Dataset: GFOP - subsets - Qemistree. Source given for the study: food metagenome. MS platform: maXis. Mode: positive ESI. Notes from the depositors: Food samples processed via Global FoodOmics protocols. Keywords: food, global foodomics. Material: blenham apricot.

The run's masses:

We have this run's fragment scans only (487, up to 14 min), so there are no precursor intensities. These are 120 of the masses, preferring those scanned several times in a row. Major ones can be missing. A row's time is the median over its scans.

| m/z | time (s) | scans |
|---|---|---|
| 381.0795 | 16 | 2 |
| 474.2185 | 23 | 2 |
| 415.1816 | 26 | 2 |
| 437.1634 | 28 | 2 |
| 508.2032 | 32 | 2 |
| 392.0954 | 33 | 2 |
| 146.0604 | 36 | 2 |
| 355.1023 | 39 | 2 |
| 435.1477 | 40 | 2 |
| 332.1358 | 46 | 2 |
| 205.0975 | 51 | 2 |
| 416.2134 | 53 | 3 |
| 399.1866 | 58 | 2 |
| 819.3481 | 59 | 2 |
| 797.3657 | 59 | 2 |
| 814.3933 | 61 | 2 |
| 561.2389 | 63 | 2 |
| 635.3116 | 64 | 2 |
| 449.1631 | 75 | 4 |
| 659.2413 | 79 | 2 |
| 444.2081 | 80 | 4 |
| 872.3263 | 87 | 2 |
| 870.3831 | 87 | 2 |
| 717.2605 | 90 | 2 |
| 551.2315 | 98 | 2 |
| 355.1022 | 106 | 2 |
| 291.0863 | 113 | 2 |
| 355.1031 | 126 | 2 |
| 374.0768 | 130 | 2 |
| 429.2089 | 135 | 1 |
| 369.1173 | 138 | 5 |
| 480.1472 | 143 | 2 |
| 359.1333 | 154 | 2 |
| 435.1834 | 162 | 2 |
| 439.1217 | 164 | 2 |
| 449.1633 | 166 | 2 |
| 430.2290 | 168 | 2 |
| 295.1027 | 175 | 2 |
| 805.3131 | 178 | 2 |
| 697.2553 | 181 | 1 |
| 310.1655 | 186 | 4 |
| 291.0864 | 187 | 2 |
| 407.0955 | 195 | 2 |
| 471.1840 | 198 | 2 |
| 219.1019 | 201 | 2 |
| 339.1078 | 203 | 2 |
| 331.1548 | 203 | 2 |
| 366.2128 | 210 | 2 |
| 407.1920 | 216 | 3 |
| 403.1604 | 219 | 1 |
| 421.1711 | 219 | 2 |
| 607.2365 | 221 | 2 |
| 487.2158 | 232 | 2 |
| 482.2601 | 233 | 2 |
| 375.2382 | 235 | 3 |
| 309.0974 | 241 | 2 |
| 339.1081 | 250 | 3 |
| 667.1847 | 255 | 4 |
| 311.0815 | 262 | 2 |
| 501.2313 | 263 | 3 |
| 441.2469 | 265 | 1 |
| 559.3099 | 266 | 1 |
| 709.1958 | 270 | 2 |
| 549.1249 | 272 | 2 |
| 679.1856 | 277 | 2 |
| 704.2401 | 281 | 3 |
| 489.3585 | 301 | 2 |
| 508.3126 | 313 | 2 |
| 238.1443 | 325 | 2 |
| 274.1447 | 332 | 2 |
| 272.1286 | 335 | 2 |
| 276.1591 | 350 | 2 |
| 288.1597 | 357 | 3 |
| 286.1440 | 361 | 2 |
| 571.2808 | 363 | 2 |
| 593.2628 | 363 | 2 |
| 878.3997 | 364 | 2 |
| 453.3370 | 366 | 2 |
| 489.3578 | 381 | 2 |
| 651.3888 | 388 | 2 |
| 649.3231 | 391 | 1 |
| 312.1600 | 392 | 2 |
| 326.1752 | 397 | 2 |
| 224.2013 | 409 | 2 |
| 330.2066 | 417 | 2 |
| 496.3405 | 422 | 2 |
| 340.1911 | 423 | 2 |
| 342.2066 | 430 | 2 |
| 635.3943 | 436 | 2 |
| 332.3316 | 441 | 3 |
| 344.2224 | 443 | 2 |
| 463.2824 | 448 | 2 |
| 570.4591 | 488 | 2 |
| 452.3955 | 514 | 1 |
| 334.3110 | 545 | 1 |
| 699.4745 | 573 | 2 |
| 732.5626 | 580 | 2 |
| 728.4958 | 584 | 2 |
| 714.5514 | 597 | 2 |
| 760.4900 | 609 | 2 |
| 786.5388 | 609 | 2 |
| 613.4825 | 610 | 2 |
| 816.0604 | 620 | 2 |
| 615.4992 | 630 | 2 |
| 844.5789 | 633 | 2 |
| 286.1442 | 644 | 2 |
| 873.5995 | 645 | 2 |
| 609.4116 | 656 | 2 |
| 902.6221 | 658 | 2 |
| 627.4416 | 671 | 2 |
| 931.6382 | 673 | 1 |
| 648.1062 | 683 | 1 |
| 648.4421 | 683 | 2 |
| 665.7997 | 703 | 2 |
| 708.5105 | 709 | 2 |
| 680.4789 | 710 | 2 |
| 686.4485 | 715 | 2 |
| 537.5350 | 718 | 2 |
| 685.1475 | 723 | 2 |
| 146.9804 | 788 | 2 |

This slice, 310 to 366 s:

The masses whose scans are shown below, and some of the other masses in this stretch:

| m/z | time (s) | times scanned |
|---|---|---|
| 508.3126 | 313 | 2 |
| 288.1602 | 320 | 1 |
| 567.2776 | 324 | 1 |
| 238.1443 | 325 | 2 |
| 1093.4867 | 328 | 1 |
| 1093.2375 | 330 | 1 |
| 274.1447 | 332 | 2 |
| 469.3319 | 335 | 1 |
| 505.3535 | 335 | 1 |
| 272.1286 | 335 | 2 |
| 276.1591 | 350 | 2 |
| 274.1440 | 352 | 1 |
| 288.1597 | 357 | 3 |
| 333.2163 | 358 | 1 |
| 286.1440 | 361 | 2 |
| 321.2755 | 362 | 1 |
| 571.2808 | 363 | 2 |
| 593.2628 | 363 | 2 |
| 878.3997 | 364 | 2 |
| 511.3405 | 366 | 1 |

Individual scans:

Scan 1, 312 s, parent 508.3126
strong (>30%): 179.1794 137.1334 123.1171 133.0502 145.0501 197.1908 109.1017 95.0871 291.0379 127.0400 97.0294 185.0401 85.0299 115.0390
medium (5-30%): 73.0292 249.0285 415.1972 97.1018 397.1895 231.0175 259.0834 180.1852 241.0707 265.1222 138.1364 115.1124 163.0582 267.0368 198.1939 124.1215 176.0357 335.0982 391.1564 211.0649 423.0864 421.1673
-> Assigned product ions: 179.1794 C13H23+, 137.1334 C10H17+. Ion C24H46NO10+, likely [M+NH4]+ of C24H42O10; structure open. (p = 0.91).
Possible structures for C24H42O10 [M+NH4]+ (probability):
CC1=C(CCC(C)OC2OC(COC3OCC(O)C(O)C3O)C(O)C(O)C2O)C(C)(C)CCC1 0.37
other 0.63

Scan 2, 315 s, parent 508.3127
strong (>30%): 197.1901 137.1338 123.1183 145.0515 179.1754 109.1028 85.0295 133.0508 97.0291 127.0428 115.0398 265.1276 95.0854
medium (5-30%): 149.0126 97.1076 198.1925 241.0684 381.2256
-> Fragments with one fitting formula: 145.0515 C7H5N4+, 133.0508 C6H5N4+, 115.0398 C5H7O3+, 97.0291 C5H5O2+, 95.0854 C7H11+.

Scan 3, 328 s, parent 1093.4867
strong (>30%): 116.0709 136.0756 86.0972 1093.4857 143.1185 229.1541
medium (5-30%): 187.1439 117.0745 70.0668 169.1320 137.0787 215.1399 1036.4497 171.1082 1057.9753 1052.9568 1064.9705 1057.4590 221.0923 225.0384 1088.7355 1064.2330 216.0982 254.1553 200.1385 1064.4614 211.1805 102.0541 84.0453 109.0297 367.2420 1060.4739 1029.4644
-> Fragments with one fitting formula: 143.1185 C7H15N2O+, 116.0709 C5H10NO2+, 86.0972 C5H12N+.

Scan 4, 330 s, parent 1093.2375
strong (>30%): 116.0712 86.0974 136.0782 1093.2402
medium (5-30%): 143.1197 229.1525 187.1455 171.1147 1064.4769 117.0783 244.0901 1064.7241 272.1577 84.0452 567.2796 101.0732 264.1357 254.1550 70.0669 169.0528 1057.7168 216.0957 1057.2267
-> Fragments with one fitting formula: 116.0712 C5H10NO2+, 84.0452 C4H6NO+.

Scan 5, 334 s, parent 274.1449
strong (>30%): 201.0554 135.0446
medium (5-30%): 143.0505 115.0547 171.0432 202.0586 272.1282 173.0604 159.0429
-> Ion formula C16H20NO3+; adduct and structure open. (p = 1.00) Class: Benzodioxoles.

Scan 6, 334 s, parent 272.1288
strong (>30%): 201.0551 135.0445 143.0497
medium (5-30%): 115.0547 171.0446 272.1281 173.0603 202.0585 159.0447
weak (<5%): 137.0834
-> Piperyline, C16H17NO3, [M+H]+, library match (level 2). SMILES O=C(C=CC=Cc1ccc2c(c1)OCO2)N1CCCC1

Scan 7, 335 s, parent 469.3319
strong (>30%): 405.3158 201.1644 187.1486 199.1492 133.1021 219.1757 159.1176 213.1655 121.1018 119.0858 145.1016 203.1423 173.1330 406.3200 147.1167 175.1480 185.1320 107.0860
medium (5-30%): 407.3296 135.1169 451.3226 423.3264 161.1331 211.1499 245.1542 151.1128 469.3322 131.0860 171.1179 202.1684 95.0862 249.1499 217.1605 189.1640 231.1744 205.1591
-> Peaks explained: 405.3158 C29H41O+, 201.1644 C15H21+. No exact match. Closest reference: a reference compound, C=C(C)C1CCC2(C(=O)O)CCC3(C)C(CCC4C5(C)CCC(=O)C(C)(C)C5C(O)CC43C)C12 ([M+H]+ 471.3469), shifted by -2.0157 (-H2). Likely C30H44O4, observed as [M+H]+. Suggests two fewer hydrogens (one more ring or double bond). The formula is firmer than the structure.

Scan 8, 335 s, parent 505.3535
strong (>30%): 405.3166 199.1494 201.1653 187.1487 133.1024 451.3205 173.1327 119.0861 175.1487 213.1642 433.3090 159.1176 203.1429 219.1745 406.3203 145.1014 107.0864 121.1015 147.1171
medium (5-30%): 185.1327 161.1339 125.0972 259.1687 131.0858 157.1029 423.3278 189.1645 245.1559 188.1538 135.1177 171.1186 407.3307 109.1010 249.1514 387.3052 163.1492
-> Ion C30H49O6+, likely [M+H]+ of C30H48O6; structure open. (p = 0.98) Class: Prenol lipids.

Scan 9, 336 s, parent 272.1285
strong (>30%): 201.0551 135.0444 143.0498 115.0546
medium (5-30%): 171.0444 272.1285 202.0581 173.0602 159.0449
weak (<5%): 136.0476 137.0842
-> [M+H]+ of Piperyline (C16H17NO3); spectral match. O=C(C=CC=Cc1ccc2c(c1)OCO2)N1CCCC1 Regioisomers cannot be ruled out by MS2. Class: Benzodioxoles.

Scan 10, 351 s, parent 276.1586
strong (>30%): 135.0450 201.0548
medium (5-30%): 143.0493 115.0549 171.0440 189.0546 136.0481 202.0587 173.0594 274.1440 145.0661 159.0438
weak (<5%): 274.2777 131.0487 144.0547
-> Assigned product ions: 189.0546 C11H9O3+, 173.0594 C11H9O2+, 145.0661 C10H9O+, 143.0493 C10H7O+, 135.0450 C8H7O2+, 115.0549 C9H7+. Ion formula C16H22NO3+; adduct and structure open. (p = 1.00) Class: Benzodioxoles.

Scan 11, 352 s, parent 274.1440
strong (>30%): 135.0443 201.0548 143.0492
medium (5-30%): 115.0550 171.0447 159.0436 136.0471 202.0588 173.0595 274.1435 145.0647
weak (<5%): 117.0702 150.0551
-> Level 2: Piperlonguminine | C16H19NO3 | [M+H]+ | CC(C)CNC(=O)C=CC=Cc1ccc2c(c1)OCO2

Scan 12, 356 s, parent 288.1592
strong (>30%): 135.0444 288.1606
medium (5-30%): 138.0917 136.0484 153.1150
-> Piperanine, C17H21NO3, [M+H]+, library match (level 2). SMILES O=C(C=CCCc1ccc2c(c1)OCO2)N1CCCCC1

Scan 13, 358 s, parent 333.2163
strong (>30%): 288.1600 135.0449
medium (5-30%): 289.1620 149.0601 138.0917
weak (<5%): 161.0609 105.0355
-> Neutral losses: C2H7N to 288.1600. Tentative composition C19H29N2O3+. (p = 0.73)

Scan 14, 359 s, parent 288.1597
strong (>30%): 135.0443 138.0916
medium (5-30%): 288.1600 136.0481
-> [M+H]+ of Piperanine (C17H21NO3); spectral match. O=C(C=CCCc1ccc2c(c1)OCO2)N1CCCCC1

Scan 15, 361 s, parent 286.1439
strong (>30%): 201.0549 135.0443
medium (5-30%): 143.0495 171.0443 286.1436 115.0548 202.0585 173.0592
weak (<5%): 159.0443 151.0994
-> C17H19NO3, seen as [M+H]+. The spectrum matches Piperine, O=C(C=CC=Cc1ccc2c(c1)OCO2)N1CCCCC1 (MSI level 2). Class: Alkaloids and derivatives.

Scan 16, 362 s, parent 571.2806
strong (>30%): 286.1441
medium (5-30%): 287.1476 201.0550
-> Appears at about the same time as scan 15, and the two masses fit one molecule, C17H19NO3, as [M+H]+ there and [2M+H]+ here. So this ion is probably C34H39N2O6+.

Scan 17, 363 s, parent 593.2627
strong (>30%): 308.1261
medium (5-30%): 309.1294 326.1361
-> Elutes with scan 15, and the two masses fit one molecule, C17H19NO3, as [M+H]+ there and [2M+Na]+ here. So this ion is probably C34H38N2NaO6+.

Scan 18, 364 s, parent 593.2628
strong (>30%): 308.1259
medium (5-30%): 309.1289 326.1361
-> Elutes with scan 15, and the two masses fit one molecule, C17H19NO3, as [M+H]+ there and [2M+Na]+ here. The ion is then C34H38N2NaO6+.

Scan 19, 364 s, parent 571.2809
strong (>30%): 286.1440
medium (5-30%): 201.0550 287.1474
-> Elutes with scan 15, and the two masses fit one molecule, C17H19NO3, as [M+H]+ there and [2M+H]+ here. The ion is then C34H39N2O6+.

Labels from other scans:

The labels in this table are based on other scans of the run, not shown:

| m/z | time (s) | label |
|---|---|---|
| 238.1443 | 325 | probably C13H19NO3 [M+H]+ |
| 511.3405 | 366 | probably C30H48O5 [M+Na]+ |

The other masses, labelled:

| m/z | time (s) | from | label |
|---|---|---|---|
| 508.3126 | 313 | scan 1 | probably C24H42O10 [M+NH4]+ |
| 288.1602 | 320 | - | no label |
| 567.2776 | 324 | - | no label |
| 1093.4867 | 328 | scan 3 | no label |
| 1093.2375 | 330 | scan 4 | no label |
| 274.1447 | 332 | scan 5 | C16H20NO3+ |
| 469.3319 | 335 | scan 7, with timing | probably [M+H-2H2O]+ of the molecule that gives 505.3535 (C30H48O6) |
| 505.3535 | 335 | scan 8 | probably C30H48O6 [M+H]+ |
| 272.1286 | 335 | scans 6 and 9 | putatively Piperyline, C16H17NO3 [M+H]+ |
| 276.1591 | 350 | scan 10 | C16H22NO3+ |
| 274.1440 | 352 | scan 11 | putatively Piperlonguminine, C16H19NO3 [M+H]+ |
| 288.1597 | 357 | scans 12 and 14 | putatively Piperanine, C17H21NO3 [M+H]+ |
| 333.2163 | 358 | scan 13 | tentatively C19H29N2O3+ |
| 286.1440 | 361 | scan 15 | putatively Piperine, C17H19NO3 [M+H]+ |
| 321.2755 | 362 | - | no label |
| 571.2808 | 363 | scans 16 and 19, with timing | probably [2M+H]+ of the molecule that gives 286.1440 (putatively Piperine) |
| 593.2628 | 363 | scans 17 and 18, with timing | probably [2M+Na]+ of the molecule that gives 286.1440 (putatively Piperine) |
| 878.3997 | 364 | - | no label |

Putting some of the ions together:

- At 335 s, 2 masses probably come from one molecule, C30H48O6: 505.3535 [M+H]+ and 469.3319 [M+H-2H2O]+.
- At 361 s, 3 masses probably come from one molecule, putatively Piperine (C17H19NO3): 286.1440 [M+H]+, 571.2808 [2M+H]+ and 593.2628 [2M+Na]+.